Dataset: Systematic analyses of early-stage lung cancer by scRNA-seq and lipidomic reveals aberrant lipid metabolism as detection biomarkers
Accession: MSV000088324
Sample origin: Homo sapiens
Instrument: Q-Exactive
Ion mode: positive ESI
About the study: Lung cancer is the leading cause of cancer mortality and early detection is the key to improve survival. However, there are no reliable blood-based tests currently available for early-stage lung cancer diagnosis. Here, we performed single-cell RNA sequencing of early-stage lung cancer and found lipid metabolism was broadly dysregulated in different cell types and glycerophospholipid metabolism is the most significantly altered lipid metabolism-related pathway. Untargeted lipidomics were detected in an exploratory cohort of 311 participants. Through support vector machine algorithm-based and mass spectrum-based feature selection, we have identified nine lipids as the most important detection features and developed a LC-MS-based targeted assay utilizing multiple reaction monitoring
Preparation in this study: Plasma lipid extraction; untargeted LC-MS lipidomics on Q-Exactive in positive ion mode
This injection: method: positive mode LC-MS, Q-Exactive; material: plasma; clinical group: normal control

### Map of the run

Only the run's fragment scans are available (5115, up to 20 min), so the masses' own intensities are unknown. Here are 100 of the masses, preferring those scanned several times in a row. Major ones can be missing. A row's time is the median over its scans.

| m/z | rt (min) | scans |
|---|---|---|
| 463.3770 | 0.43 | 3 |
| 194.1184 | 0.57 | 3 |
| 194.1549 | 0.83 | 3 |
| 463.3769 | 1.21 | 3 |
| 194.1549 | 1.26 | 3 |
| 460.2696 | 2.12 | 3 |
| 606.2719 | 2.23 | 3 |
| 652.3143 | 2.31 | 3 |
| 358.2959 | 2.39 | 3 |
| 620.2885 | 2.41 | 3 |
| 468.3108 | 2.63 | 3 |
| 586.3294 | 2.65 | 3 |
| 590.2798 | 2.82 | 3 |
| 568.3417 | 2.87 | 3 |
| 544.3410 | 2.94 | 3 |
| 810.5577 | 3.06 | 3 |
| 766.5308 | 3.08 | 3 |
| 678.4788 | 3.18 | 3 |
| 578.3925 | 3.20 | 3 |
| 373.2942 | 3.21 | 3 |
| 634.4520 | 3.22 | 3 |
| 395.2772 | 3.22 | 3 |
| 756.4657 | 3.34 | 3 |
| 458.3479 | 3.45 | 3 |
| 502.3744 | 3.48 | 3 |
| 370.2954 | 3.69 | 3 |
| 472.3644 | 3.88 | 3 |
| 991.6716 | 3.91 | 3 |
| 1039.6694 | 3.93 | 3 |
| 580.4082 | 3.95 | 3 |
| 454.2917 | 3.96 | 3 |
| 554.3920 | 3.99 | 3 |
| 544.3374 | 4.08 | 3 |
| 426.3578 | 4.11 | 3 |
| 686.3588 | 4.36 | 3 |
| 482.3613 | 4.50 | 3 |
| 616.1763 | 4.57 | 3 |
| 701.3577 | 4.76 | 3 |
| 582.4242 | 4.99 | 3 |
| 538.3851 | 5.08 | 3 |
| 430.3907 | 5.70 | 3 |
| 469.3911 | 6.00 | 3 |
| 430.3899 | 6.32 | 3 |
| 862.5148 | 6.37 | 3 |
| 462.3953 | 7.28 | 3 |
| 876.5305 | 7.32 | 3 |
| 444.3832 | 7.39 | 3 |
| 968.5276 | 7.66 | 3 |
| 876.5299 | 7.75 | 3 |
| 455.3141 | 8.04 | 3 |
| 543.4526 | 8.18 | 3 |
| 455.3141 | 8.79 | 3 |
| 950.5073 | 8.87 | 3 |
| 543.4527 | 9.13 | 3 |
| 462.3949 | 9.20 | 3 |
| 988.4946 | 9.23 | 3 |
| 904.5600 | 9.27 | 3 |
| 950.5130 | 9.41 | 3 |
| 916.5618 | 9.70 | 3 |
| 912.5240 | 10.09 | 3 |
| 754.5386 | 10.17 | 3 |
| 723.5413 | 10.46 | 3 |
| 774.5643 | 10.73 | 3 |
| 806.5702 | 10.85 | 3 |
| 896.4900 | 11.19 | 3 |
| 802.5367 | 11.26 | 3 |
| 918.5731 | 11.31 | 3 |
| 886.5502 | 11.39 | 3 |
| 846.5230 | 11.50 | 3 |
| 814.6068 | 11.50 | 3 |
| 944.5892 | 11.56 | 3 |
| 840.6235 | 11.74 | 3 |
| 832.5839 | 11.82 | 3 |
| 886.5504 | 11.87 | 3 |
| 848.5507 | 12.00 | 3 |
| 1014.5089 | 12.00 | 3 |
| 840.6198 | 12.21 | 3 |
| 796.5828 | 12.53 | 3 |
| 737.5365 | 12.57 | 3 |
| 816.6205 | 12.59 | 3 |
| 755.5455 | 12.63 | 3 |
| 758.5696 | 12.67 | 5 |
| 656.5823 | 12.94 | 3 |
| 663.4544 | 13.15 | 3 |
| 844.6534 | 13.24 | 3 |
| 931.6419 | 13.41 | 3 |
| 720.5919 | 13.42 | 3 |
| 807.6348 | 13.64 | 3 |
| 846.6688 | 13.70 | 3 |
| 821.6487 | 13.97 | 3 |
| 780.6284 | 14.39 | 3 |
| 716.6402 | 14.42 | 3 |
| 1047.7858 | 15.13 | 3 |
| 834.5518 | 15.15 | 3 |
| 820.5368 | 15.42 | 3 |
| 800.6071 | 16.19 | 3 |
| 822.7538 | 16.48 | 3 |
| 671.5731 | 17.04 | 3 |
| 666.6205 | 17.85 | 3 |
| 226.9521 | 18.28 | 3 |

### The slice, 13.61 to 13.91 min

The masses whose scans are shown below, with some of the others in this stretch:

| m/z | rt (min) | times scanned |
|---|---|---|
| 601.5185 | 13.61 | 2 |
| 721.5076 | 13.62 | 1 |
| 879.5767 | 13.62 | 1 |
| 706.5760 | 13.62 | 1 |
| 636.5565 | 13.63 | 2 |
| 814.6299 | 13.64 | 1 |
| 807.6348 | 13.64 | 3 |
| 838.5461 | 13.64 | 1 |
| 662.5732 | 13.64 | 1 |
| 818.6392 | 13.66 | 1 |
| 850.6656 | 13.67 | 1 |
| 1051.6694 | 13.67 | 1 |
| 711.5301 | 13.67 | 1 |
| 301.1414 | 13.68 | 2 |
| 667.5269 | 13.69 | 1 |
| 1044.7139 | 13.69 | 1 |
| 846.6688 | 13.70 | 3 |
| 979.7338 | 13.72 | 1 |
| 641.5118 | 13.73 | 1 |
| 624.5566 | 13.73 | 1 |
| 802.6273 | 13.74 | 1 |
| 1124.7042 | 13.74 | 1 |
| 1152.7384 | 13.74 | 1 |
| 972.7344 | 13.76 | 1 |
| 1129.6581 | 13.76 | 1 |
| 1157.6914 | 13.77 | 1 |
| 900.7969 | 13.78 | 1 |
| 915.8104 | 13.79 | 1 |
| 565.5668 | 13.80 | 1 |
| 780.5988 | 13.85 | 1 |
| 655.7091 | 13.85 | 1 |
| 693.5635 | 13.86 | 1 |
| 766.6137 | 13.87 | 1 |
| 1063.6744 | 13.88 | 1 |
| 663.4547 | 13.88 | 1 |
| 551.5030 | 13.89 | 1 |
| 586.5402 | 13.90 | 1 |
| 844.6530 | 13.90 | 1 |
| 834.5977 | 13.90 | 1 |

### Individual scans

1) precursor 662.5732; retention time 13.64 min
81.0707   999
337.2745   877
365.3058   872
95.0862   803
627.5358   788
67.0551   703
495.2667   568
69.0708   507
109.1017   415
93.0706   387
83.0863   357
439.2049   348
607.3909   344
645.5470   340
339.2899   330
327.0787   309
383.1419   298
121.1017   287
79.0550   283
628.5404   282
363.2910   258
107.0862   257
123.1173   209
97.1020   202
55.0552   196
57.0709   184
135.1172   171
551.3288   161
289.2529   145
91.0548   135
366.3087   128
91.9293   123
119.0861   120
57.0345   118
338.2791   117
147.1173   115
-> Level 3: DG 38:4 | C41H72O5 | [M+NH4]+. Only the total of carbons and double bonds is known.
Annotated peaks: 55.0552 C4H7+ | 57.0345 C3H5O+ | 57.0709 C4H9+ | 67.0551 C5H7+ | 69.0708 C5H9+ | 79.0550 C6H7+ | 81.0707 C6H9+ | 83.0863 C6H11+ | 91.0548 C7H7+ | 93.0706 C7H9+ | 95.0862 C7H11+ | 97.1020 C7H13+ | 107.0862 C8H11+ | 109.1017 C8H13+ | 119.0861 C9H11+ | 121.1017 C9H13+ | 123.1173 C9H15+ | 135.1172 C10H15+ | 147.1173 C11H15+ | 289.2529 C20H33O+ | 337.2745 C21H37O3+ | 339.2899 C21H39O3+ | 363.2910 C23H39O3+ | 365.3058 C23H41O3+ | 627.5358 C41H71O4+ (loss of H2O + NH3) | 645.5470 C41H73O5+ (loss of NH3)

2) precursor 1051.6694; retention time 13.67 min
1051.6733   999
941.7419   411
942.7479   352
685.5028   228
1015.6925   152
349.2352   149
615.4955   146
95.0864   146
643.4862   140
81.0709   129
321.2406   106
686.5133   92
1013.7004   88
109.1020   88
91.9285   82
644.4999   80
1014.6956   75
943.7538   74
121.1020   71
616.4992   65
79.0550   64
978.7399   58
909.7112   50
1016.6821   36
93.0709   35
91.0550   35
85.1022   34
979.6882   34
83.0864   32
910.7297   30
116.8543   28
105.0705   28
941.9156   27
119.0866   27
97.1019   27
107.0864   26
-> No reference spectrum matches. No confident formula. Mass differences fit HCl to 1015.6925. Small ions: 121.1020 C9H13+, 119.0866 C9H11+, 109.1020 C8H13+, 107.0864 C8H11+, 105.0705 C8H9+, 97.1019 C7H13+, 95.0864 C7H11+, 93.0709 C7H9+, 91.0550 C7H7+, 85.1022 C6H13+, 83.0864 C6H11+, 81.0709 C6H9+, 79.0550 C6H7+.

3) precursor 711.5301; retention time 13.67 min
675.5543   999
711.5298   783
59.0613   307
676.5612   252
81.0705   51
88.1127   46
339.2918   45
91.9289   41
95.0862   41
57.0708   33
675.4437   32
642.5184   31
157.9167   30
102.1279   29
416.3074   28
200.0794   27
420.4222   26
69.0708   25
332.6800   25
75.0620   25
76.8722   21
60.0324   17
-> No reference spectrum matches. No confident formula. Mass differences fit HCl to 675.5543. Small ions: 81.0705 C6H9+, 59.0613 C2H7N2+.

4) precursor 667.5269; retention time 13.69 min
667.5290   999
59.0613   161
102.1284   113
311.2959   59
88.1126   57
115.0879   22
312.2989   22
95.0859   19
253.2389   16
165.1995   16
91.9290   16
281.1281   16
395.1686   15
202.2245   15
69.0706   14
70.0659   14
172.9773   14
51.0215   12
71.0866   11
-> Appears at about the same time as scan 1, and the two masses fit one molecule, C41H72O5, as [M+NH4]+ there and [M+Na]+ here. So this ion is probably C41H72NaO5+.

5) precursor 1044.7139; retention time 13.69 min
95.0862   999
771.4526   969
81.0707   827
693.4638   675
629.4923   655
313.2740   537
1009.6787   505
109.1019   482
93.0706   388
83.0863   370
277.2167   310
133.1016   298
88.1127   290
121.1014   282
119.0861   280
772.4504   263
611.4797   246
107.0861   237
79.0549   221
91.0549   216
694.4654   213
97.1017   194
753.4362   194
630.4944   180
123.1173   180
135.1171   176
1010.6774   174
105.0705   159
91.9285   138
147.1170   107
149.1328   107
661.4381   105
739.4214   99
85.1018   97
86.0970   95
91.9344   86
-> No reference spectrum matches. No confident formula. Mass differences fit H2O + NH3 to 1009.6787. Small ions: 109.1019 C8H13+, 107.0861 C8H11+, 105.0705 C8H9+, 97.1017 C7H13+, 95.0862 C7H11+, 93.0706 C7H9+, 91.0549 C7H7+, 88.1127 C5H14N+, 86.0970 C5H12N+, 85.1018 C6H13+, 83.0863 C6H11+, 81.0707 C6H9+, 79.0549 C6H7+.

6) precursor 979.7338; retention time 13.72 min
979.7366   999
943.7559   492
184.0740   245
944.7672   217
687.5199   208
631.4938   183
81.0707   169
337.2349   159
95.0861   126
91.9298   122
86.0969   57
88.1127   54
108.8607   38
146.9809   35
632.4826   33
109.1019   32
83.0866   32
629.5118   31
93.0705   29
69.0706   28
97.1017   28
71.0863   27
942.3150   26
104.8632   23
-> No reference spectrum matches. No confident formula. Mass differences fit HCl to 943.7559. Small ions: 109.1019 C8H13+, 97.1017 C7H13+, 95.0861 C7H11+, 93.0705 C7H9+, 88.1127 C5H14N+, 86.0969 C5H12N+, 83.0866 C6H11+, 81.0707 C6H9+, 71.0863 C5H11+, 69.0706 C5H9+.

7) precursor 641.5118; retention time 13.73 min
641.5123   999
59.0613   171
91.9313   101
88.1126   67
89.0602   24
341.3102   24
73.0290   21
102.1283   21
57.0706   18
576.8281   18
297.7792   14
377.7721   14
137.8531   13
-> Ion formula C39H70NaO5+; adduct and structure open. This ion alone may not settle the call.

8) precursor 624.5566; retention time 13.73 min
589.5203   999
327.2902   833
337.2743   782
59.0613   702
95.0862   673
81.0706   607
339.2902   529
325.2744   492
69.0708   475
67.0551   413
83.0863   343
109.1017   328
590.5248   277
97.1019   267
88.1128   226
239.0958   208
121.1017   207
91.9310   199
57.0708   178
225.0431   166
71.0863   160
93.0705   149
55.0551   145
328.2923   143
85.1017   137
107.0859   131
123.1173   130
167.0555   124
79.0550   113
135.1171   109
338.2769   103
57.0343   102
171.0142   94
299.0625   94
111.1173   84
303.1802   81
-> Ion formula C38H74NO5+; adduct and structure open. (p = 1.00). Likely class: Glycerolipids.
Annotated peaks: 55.0551 C4H7+ | 57.0343 C3H5O+ | 57.0708 C4H9+ | 67.0551 C5H7+ | 69.0708 C5H9+ | 71.0863 C5H11+ | 79.0550 C6H7+ | 81.0706 C6H9+ | 83.0863 C6H11+ | 85.1017 C6H13+ | 93.0705 C7H9+ | 95.0862 C7H11+ | 97.1019 C7H13+ | 107.0859 C8H11+ | 109.1017 C8H13+ | 111.1173 C8H15+ | 121.1017 C9H13+ | 123.1173 C9H15+ | 135.1171 C10H15+ | 325.2744 C20H37O3+ | 327.2902 C20H39O3+ | 337.2743 C21H37O3+ | 339.2902 C21H39O3+ | 589.5203 C38H69O4+ (loss of H2O + NH3)

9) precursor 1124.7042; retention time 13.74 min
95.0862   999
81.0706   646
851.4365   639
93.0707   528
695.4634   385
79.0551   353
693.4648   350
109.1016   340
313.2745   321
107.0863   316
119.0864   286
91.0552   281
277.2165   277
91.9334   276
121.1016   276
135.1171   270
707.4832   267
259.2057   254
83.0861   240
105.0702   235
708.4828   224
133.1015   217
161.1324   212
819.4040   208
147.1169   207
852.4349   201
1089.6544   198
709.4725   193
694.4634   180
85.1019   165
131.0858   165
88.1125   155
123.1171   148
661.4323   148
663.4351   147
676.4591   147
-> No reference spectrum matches. No confident formula. Small ions: 119.0864 C9H11+, 107.0863 C8H11+, 95.0862 C7H11+, 93.0707 C7H9+, 91.0552 C7H7+, 88.1125 C5H14N+, 85.1019 C6H13+, 83.0861 C6H11+, 81.0706 C6H9+, 79.0551 C6H7+.

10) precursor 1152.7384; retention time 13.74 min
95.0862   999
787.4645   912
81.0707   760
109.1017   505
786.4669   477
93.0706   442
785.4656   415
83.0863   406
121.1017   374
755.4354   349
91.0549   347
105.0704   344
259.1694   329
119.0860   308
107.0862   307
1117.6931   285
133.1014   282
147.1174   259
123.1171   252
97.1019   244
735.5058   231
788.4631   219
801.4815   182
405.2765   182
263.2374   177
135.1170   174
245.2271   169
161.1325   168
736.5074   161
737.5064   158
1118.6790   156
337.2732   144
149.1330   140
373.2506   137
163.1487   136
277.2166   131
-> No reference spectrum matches. No confident formula. Small ions: 109.1017 C8H13+, 107.0862 C8H11+, 105.0704 C8H9+, 97.1019 C7H13+, 95.0862 C7H11+, 93.0706 C7H9+, 91.0549 C7H7+, 83.0863 C6H11+, 81.0707 C6H9+.

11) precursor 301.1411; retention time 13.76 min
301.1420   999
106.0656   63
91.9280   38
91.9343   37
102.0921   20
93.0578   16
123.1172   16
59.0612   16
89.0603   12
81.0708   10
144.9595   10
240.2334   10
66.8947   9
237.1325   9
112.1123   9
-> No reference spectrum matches. No confident formula. Small ions: 112.1123 C7H14N+, 89.0603 C4H9O2+, 81.0708 C6H9+, 59.0612 C2H7N2+.

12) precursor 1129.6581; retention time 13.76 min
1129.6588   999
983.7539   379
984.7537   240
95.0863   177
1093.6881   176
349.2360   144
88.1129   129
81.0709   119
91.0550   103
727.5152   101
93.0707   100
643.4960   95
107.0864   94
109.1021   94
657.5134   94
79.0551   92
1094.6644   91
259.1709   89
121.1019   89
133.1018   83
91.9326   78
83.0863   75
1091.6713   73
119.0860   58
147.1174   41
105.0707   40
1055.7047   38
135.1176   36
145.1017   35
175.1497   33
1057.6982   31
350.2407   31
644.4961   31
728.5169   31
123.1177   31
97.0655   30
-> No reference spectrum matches. No confident formula. Mass differences fit HCl to 1093.6881. Small ions: 135.1176 C10H15+, 133.1018 C10H13+, 123.1177 C9H15+, 121.1019 C9H13+, 109.1021 C8H13+, 107.0864 C8H11+, 105.0707 C8H9+, 95.0863 C7H11+, 93.0707 C7H9+, 91.0550 C7H7+, 88.1129 C5H14N+, 83.0863 C6H11+, 81.0709 C6H9+, 79.0551 C6H7+.

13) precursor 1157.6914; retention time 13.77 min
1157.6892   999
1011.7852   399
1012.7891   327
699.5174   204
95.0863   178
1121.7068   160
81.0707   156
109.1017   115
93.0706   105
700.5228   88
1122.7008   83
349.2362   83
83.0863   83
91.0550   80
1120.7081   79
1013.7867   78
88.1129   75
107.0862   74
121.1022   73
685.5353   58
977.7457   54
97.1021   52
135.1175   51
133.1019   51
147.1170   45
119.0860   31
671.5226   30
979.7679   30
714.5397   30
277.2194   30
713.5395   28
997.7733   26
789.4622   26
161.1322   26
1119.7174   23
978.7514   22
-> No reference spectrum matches. No confident formula. Small ions: 135.1175 C10H15+, 133.1019 C10H13+, 121.1022 C9H13+, 109.1017 C8H13+, 107.0862 C8H11+, 97.1021 C7H13+, 95.0863 C7H11+, 93.0706 C7H9+, 91.0550 C7H7+, 88.1129 C5H14N+, 83.0863 C6H11+, 81.0707 C6H9+.

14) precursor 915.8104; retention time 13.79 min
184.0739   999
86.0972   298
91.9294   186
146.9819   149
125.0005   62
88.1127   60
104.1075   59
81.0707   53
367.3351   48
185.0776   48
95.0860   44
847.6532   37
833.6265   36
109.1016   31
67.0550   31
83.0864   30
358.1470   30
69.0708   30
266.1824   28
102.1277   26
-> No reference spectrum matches. No confident formula. Small ions: 104.1075 C5H14NO+, 88.1127 C5H14N+, 86.0972 C5H12N+, 81.0707 C6H9+.

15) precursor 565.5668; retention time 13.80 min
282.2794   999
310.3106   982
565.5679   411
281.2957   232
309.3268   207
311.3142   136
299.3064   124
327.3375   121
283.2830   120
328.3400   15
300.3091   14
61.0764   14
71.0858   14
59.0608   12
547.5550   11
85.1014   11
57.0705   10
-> [M+H]+ of C36H72N2O2; probably N-[2-(hexadecanoylamino)ethyl]octadecanamide, CCCCCCCCCCCCCCCCCC(=O)NCCNC(=O)CCCCCCCCCCCCCCC or a near isomer. (p = 0.73). Likely class: Fatty Acyls.
Annotated peaks: 281.2957 C18H37N2+ | 282.2794 C18H36NO+ | 299.3064 C18H39N2O+ | 309.3268 C20H41N2+ | 310.3106 C20H40NO+ | 327.3375 C20H43N2O+ | 565.5679 C36H73N2O2+ precursor

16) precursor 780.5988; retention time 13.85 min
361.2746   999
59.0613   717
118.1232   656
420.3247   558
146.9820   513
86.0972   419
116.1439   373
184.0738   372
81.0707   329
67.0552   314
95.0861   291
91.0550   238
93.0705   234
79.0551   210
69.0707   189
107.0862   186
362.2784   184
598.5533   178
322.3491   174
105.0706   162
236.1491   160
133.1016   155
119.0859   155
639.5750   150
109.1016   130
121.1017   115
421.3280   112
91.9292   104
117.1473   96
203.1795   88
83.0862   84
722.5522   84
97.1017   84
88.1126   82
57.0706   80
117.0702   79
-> Best ion formula, uncertain: C45H83NO7P+. A better scan would help confirm this. (p = 0.75).
Annotated peaks: 57.0706 C4H9+ | 67.0552 C5H7+ | 69.0707 C5H9+ | 79.0551 C6H7+ | 81.0707 C6H9+ | 83.0862 C6H11+ | 86.0972 C5H12N+ | 88.1126 C5H14N+ | 91.0550 C7H7+ | 93.0705 C7H9+ | 95.0861 C7H11+ | 97.1017 C7H13+ | 105.0706 C8H9+ | 107.0862 C8H11+ | 109.1016 C8H13+ | 116.1439 C7H18N+ | 117.0702 C9H9+ | 118.1232 C6H16NO+ | 119.0859 C9H11+ | 121.1017 C9H13+ | 133.1016 C10H13+ | 184.0738 C5H15NO4P+ | 203.1795 C15H23+ | 322.3491 C22H44N+ | 361.2746 C23H37O3+ | 420.3247 C22H47NO4P+ | 639.5750 C43H75O3+ | 722.5522 C42H77NO6P+ (loss of C3H6O)

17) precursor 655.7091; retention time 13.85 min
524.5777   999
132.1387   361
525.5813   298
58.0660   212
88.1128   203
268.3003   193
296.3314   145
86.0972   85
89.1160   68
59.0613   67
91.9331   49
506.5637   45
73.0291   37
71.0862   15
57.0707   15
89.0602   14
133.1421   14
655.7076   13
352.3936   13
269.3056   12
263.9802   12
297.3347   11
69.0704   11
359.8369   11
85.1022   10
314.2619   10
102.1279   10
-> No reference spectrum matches. No confident formula. Small ions: 132.1387 C7H18NO+, 88.1128 C5H14N+, 86.0972 C5H12N+, 59.0613 C2H7N2+, 58.0660 C3H8N+.

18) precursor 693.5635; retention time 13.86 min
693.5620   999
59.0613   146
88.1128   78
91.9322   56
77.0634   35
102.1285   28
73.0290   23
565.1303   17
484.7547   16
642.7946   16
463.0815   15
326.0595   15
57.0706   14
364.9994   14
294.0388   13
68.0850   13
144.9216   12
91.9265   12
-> Ion formula C40H78NaO7+; adduct and structure open. This ion alone may not settle the call.

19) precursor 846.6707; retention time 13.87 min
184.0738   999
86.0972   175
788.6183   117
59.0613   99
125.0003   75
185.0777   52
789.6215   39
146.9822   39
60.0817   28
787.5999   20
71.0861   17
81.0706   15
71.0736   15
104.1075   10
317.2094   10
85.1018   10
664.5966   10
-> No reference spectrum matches. No confident formula. Small ions: 86.0972 C5H12N+, 59.0613 C2H7N2+.

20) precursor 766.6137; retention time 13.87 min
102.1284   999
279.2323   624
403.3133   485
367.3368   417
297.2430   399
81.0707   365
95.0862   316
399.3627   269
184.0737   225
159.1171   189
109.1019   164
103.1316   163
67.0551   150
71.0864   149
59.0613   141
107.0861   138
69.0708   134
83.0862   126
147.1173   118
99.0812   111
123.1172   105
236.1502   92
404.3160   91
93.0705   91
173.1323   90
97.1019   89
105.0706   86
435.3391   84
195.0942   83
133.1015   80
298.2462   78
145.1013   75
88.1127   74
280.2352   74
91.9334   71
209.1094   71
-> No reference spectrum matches. No confident formula. Small ions: 109.1019 C8H13+, 107.0861 C8H11+, 105.0706 C8H9+, 102.1284 C6H16N+, 97.1019 C7H13+, 95.0862 C7H11+, 93.0705 C7H9+, 88.1127 C5H14N+, 83.0862 C6H11+, 81.0707 C6H9+, 71.0864 C5H11+, 69.0708 C5H9+, 67.0551 C5H7+, 59.0613 C2H7N2+.

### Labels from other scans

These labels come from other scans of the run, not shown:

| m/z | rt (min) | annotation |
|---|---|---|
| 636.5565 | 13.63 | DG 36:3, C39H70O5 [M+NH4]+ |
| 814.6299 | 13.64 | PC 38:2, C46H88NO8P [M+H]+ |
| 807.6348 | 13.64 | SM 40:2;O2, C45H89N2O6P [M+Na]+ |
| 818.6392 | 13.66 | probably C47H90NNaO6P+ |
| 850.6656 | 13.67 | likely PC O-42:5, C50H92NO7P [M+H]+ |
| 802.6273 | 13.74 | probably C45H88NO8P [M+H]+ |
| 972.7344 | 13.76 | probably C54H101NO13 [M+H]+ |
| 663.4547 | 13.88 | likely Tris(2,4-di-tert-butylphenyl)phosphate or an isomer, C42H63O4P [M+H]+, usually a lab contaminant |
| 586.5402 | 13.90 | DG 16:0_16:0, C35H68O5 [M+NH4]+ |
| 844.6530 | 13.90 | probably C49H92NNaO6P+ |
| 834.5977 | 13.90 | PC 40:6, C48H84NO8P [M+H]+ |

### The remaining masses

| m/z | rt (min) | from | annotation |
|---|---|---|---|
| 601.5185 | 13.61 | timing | probably [M+H-H2O]+ of the molecule that gives 636.5565 (DG 36:3) |
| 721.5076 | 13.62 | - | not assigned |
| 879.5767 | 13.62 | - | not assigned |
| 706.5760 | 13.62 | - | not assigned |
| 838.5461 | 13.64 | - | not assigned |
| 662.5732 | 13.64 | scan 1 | DG 38:4, C41H72O5 [M+NH4]+ |
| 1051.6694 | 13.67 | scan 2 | not assigned |
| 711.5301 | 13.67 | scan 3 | not assigned |
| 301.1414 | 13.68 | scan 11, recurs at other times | not assigned (perhaps background, or a peak's tail) |
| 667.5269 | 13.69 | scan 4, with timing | probably [M+Na]+ of the molecule that gives 662.5732 (DG 38:4) |
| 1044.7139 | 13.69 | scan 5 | not assigned |
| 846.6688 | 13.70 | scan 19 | not assigned |
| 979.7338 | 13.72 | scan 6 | not assigned |
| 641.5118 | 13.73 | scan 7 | probably C39H70NaO5+ |
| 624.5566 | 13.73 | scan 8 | C38H74NO5+ |
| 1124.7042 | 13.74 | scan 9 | not assigned |
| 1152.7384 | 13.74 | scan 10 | not assigned |
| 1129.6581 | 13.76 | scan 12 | not assigned |
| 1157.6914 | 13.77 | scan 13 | not assigned |
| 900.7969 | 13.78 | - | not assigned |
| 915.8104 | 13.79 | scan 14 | not assigned |
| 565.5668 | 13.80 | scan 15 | likely N-[2-(hexadecanoylamino)ethyl]octadecanamide or an isomer, C36H72N2O2 [M+H]+, usually a lab contaminant |
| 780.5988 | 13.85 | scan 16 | tentatively C45H83NO7P+ |
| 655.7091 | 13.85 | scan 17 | not assigned |
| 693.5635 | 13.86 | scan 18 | probably C40H78NaO7+ |
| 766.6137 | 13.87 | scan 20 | not assigned |
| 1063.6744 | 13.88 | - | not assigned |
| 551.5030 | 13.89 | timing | probably [M+H-H2O]+ of the molecule that gives 586.5402 (DG 16:0_16:0) |

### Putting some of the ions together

- At 13.63 min, 2 masses probably come from one molecule, DG 36:3 (C39H70O5): 636.5565 [M+NH4]+ and 601.5185 [M+H-H2O]+.
- At 13.64 min, 2 masses probably come from one molecule, DG 38:4 (C41H72O5): 662.5732 [M+NH4]+ and 667.5269 [M+Na]+.
- At 13.90 min, 2 masses probably come from one molecule, DG 16:0_16:0 (C35H68O5): 586.5402 [M+NH4]+ and 551.5030 [M+H-H2O]+.